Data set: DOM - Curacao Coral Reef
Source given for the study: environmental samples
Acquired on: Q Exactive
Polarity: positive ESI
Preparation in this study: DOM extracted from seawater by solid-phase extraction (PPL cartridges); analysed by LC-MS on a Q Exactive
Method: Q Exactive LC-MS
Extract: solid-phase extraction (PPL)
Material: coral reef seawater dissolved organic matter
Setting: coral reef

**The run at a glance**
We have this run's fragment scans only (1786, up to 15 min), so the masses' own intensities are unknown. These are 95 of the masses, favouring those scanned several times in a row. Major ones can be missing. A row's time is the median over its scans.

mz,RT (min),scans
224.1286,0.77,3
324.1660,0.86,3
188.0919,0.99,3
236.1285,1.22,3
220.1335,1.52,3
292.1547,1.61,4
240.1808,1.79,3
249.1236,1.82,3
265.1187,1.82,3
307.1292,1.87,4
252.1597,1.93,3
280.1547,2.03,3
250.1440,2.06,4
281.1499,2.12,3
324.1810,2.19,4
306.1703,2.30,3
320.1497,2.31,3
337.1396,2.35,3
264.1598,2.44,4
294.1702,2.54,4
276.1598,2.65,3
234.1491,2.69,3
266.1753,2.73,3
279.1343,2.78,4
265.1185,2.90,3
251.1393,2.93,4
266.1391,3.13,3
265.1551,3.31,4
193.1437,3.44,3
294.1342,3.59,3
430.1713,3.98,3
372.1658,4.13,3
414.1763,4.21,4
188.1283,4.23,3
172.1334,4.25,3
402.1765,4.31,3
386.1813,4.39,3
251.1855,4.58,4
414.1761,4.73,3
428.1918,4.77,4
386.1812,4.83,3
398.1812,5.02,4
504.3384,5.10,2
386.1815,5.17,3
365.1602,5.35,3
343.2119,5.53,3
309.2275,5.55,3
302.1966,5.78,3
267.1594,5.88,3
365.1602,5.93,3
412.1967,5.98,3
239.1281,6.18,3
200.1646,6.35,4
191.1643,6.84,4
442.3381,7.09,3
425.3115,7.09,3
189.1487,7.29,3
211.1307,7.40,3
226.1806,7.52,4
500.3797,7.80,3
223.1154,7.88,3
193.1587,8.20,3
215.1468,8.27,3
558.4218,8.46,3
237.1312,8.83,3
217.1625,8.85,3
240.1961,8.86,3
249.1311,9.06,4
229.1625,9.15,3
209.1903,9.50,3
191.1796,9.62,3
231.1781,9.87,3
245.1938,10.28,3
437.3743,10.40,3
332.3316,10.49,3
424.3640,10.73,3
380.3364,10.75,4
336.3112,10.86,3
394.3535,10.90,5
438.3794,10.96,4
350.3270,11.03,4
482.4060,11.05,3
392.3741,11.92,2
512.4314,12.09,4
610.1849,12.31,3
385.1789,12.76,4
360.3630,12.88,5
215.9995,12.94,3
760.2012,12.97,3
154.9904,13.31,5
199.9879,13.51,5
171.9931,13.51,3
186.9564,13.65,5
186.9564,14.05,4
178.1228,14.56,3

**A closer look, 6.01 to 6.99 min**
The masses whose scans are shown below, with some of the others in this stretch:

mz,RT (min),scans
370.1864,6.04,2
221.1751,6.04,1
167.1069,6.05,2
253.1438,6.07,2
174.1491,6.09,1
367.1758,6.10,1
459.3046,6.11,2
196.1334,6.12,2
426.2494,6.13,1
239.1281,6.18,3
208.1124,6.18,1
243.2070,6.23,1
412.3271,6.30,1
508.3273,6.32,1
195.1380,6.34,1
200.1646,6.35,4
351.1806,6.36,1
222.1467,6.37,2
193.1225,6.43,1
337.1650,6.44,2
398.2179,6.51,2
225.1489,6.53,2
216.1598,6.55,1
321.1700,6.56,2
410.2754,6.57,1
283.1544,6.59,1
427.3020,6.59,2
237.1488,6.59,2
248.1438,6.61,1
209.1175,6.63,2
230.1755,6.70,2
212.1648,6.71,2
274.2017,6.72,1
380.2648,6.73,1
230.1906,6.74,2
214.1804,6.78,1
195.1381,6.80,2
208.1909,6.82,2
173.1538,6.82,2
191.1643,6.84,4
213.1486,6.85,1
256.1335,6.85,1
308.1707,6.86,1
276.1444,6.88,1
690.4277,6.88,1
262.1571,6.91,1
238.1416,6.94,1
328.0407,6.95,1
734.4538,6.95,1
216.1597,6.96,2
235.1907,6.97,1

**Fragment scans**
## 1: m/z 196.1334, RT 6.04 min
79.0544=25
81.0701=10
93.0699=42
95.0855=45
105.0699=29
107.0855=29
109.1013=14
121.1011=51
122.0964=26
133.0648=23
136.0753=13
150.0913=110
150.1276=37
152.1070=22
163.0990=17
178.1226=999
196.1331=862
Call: Peaks explained: 178.1226 C11H16NO+, 150.1276 C10H16N+, 150.0913 C9H12NO+, 121.1011 C9H13+, 95.0855 C7H11+, 93.0699 C7H9+. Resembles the [M+H]+ spectrum of 2-(4-Hydroxy-3-morpholinyl)-2-cyclohexen-1-one (O=C1CCC=CC1C1COCCN1O, m/z 198.1125); the precursor differs by +CH2 -O. (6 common, 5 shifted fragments) Formula C11H17NO2, [M+H]+. Treat the relationship as a lead only.

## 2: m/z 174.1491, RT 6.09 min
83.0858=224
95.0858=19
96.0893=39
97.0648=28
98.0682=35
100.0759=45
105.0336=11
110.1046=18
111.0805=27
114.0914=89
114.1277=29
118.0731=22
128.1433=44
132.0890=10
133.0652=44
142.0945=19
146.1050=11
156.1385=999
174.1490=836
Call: Assigned product ions: 156.1385 C9H18NO+, 83.0858 C6H11+. Ion C9H20NO2+, likely [M+H]+ of C9H19NO2; structure open. Estimated probability 0.96.
Possible structures for C9H19NO2 [M+H]+ (probability):
6-(propylamino)hexanoic acid, CCCNCCCCCC(=O)O, p=17%
none of these, p=83%

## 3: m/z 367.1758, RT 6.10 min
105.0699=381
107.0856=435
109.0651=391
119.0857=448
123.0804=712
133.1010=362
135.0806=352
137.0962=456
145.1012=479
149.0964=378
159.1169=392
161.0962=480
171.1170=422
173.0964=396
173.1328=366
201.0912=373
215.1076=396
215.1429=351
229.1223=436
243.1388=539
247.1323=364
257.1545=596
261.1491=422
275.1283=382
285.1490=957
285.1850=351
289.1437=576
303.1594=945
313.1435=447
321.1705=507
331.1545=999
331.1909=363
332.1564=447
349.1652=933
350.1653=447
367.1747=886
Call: Assigned ions: 349.1652 C19H25O6+, 331.1545 C19H23O5+, 303.1594 C18H23O4+, 285.1490 C18H21O3+. Ion C19H27O7+, likely [M+H]+ of C19H26O7; structure open. Estimated probability 0.95.

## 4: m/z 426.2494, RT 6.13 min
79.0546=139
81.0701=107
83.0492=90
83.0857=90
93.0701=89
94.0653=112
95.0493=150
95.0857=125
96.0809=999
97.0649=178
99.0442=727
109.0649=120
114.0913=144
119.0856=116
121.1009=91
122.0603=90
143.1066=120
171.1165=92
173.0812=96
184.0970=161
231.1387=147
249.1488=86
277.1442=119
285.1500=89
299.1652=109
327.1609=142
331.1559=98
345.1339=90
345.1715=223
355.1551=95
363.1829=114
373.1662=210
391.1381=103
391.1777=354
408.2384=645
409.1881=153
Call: Neutral losses: H2O to 408.2384. Tentative composition C22H36NO7+. A better scan would help confirm this. Estimated probability 0.90.

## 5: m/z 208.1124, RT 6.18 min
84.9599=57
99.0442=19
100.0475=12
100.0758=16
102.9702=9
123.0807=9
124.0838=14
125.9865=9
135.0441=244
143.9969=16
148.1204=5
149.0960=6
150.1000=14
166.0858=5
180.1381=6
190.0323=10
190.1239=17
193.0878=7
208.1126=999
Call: Small ions: 100.0758 C5H10NO+. Formula: undetermined. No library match.

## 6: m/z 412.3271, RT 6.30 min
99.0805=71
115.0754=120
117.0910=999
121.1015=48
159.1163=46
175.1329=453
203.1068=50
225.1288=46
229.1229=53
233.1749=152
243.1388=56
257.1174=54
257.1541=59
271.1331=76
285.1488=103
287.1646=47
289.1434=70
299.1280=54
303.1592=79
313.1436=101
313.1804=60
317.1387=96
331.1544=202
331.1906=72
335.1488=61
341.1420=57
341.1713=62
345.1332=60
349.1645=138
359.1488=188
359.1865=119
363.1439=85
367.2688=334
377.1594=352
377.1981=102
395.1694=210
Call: Neutral losses: C2H7N to 367.2688. Assigned product ions: 367.2688 C18H39O7+, 175.1329 C9H19O3+, 121.1015 C9H13+, 117.0910 C6H13O2+, 115.0754 C6H11O2+, 99.0805 C6H11O+. Ion C20H46NO7+, likely [M+NH4]+ of C20H42O7; structure open. Estimated probability 0.87.
Possible structures for C20H42O7 [M+NH4]+ (probability):
CCOCC(C)OCC(C)OCC(C)OCC(C)OCC(C)OCC(C)O, p=7%
CCOC(C)COC(C)COC(C)COC(C)COC(C)COC(C)CO, p=5%
none of these, p=88%

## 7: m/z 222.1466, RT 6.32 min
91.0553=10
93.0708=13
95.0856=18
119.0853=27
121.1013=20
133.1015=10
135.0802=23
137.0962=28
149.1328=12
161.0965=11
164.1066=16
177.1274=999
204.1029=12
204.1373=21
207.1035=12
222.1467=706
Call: Composition C11H21NNaO2+; not identified further. Another ion of the same compound would help confirm this.

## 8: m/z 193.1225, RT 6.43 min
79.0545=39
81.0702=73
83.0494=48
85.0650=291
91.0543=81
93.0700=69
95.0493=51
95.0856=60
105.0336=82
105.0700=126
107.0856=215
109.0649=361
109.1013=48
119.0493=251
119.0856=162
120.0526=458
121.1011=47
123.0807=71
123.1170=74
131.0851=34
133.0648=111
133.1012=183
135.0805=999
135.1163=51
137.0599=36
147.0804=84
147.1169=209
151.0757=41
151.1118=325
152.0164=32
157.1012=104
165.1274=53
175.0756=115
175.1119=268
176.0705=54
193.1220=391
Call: Neutral losses: H2O to 175.1119, C2H2O to 151.1118, CH2O2 to 147.1169, C2H4O2 to 133.1012. Peaks explained: 151.1118 C10H15O+, 135.0805 C9H11O+, 109.0649 C7H9O+. Ion C12H17O2+, likely [M+H]+ of C12H16O2; structure open. Estimated probability 0.76.

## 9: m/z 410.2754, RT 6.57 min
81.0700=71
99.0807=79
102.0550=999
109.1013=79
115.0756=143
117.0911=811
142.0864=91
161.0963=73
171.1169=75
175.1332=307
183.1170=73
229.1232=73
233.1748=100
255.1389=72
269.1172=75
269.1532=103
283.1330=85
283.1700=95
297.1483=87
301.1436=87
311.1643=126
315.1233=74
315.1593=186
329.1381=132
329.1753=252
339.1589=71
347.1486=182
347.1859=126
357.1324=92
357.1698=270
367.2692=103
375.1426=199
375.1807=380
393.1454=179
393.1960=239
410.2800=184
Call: Neutral losses: HNCO to 367.2692. Fragments: 117.0911 C6H13O2+, 102.0550 C4H8NO2+. Tentative composition C19H40NO8+. Estimated probability 0.64.

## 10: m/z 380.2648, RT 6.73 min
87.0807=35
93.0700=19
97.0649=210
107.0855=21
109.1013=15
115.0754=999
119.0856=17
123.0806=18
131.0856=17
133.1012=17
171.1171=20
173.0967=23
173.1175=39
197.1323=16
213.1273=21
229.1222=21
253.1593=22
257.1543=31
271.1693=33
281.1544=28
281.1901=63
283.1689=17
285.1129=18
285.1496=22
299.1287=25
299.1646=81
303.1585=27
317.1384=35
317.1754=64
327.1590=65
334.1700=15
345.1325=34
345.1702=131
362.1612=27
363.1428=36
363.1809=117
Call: Assigned product ions: 115.0754 C6H11O2+, 97.0649 C6H9O+. Tentative composition C18H38NO7+. Estimated probability 0.79.

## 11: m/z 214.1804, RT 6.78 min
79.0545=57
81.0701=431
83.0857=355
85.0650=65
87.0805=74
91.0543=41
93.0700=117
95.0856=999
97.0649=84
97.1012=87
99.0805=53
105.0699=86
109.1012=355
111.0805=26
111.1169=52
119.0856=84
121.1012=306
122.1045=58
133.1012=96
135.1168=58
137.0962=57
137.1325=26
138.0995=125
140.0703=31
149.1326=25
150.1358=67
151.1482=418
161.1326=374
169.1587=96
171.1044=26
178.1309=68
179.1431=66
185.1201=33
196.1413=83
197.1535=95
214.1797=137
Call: Assigned ions: 161.1326 C12H17+, 151.1482 C11H19+, 109.1012 C8H13+, 95.0856 C7H11+, 83.0857 C6H11+, 81.0701 C6H9+. Composition C12H24NO2+; not identified further. Estimated probability 0.99.

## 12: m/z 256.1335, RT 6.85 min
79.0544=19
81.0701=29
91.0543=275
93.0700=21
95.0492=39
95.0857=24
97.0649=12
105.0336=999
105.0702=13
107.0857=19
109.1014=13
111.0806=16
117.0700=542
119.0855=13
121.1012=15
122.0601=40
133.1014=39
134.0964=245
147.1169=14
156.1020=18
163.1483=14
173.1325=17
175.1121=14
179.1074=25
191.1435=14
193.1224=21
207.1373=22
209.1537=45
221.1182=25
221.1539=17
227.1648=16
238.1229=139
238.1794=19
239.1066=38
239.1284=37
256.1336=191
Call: Fragments: 117.0700 C9H9+, 105.0336 C7H5O+, 91.0543 C7H7+. [M+H]+, C16H17NO2, O=C(NC(CO)Cc1ccccc1)c1ccccc1, N-Benzoyl-L-phenylalaninol [level 2]

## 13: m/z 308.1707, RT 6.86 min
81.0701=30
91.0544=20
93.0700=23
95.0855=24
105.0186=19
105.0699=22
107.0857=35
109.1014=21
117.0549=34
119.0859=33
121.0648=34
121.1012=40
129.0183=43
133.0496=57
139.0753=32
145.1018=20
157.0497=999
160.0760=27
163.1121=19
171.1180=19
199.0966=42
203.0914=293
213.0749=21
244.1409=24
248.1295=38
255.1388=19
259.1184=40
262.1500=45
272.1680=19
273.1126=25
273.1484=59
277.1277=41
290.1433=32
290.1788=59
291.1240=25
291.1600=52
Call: Peaks explained: 203.0914 C9H15O5+, 157.0497 C7H9O4+, 133.0496 C5H9O4+. Ion C13H26NO7+, likely [M+NH4]+ of C13H22O7; structure open. Estimated probability 0.82.

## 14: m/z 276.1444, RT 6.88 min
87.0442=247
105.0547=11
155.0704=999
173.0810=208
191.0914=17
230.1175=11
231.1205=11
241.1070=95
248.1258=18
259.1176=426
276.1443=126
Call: Assigned product ions: 259.1176 C12H19O6+, 155.0704 C8H11O3+, 87.0442 C4H7O2+. Composition C12H22NO6+; not identified further. Estimated probability 1.00.

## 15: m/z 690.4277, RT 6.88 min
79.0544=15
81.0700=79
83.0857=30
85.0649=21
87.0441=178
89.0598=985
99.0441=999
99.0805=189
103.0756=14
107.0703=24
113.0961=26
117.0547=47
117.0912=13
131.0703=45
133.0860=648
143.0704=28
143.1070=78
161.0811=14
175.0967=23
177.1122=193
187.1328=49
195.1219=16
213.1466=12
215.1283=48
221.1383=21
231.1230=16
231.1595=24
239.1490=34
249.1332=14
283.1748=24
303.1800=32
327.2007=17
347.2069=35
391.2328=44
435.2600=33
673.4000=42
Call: Ion C31H64NO15+, likely [M+NH4]+ of C31H60O15; structure open. Estimated probability 0.99. Likely class: Organooxygen compounds.
Possible structures for C31H60O15 [M+NH4]+ (probability):
C#CCOCCOCCOCCOCCOCCOCCOCCOCCOCCOCCOCCOCCOCCOCCO, p=19%
C=CC(=O)OCCOCCOCCOCCOCCOCCOCCOCCOCCOCCOCCOCCOCCOCC, p=6%
none of these, p=75%

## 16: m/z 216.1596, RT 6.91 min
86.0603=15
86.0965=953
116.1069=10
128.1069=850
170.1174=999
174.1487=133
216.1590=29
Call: The precursor loses C2H2O (ketene) to 174.1487, C2H6O (ethanol) to 170.1174, C4H8O2 (C4H8O2) to 128.1069. [M+H]+ of Ethyl 3-(N-butylacetamido)propionate (C11H21NO3); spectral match. CCCCN(CCC(=O)OCC)C(C)=O

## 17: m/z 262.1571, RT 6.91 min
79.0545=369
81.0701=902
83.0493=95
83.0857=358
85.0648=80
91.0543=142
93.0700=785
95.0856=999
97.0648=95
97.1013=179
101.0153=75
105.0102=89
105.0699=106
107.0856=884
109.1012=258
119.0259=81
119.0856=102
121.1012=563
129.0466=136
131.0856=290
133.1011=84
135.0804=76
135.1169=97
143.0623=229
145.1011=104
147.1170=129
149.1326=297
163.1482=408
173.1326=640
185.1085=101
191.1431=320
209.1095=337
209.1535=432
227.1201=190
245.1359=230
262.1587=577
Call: Neutral losses: H2O + NH3 to 227.1201. Small ions: 173.1326 C13H17+, 107.0856 C8H11+, 95.0856 C7H11+, 93.0700 C7H9+, 81.0701 C6H9+. Formula: undetermined. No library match.

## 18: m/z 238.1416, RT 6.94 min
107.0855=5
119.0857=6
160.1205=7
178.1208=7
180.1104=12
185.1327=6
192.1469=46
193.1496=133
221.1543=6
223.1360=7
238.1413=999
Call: Comes out with scan 16, and the two masses fit one molecule, C11H21NO3, as [M+H]+ there and [M+Na]+ here. That would make the ion C11H21NNaO3+.

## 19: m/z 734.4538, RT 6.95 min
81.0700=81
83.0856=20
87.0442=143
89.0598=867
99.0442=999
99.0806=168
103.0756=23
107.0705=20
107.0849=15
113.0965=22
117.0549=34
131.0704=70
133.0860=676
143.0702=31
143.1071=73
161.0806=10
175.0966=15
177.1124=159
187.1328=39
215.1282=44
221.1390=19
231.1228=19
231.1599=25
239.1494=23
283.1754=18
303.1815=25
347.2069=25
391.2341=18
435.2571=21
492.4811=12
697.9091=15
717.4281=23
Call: Assigned ions: 99.0442 C5H7O2+, 89.0598 C4H9O2+. Ion C33H68NO16+, likely [M+NH4]+ of C33H64O16; structure open. Estimated probability 0.97.

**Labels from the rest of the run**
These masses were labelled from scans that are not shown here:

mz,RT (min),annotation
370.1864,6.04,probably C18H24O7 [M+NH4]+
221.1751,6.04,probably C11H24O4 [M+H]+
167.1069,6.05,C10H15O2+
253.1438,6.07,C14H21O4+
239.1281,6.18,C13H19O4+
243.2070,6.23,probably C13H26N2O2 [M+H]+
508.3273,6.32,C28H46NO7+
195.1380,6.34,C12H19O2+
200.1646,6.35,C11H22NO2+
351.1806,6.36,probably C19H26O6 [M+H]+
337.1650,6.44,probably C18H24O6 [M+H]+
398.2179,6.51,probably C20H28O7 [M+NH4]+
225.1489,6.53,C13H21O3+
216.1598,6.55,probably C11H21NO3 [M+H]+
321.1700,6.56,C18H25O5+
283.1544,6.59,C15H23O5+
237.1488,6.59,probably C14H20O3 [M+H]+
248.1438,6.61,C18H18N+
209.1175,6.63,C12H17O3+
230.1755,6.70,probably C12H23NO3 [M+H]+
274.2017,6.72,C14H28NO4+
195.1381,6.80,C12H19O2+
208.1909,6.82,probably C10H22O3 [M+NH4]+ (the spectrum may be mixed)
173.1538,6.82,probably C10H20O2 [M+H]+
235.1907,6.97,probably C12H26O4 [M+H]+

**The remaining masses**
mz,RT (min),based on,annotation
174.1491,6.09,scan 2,probably C9H19NO2 [M+H]+
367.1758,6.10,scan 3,probably C19H26O7 [M+H]+
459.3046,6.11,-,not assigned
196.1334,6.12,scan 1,probably C11H17NO2 [M+H]+
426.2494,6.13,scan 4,tentatively C22H36NO7+
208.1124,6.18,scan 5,not assigned
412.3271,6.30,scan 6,probably C20H42O7 [M+NH4]+
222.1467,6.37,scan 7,probably C11H21NNaO2+
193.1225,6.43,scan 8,probably C12H16O2 [M+H]+
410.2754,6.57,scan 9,tentatively C19H40NO8+
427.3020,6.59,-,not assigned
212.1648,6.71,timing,probably [M+H-H2O]+ of the molecule that gives 230.1755 (C12H23NO3)
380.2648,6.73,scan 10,tentatively C18H38NO7+
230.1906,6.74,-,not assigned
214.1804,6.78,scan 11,C12H24NO2+
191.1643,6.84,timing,probably [M+H]+ of the molecule that gives 208.1909 (C10H22O3)
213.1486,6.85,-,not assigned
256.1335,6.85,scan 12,"putatively N-Benzoyl-L-phenylalaninol, C16H17NO2 [M+H]+"
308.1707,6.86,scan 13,probably C13H22O7 [M+NH4]+
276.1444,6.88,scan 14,C12H22NO6+
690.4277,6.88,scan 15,"probably C31H60O15 [M+NH4]+, in a PEG-type series, so probably a contaminant"
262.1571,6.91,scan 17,not assigned
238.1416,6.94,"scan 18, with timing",probably [M+Na]+ of the molecule that gives 216.1597 (putatively Ethyl 3-(N-butylacetamido)propionate)
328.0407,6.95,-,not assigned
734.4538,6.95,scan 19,"probably C33H64O16 [M+NH4]+, in a PEG-type series, so probably a contaminant"
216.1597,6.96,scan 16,"putatively Ethyl 3-(N-butylacetamido)propionate, C11H21NO3 [M+H]+"

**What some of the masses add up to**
- At 6.70 min, 2 masses probably come from one molecule, C12H23NO3: 230.1755 [M+H]+ and 212.1648 [M+H-H2O]+.
- At 6.82 min, 2 masses probably come from one molecule, C10H22O3: 208.1909 [M+NH4]+ and 191.1643 [M+H]+.
- At 6.96 min, 2 masses probably come from one molecule, putatively Ethyl 3-(N-butylacetamido)propionate (C11H21NO3): 216.1597 [M+H]+ and 238.1416 [M+Na]+.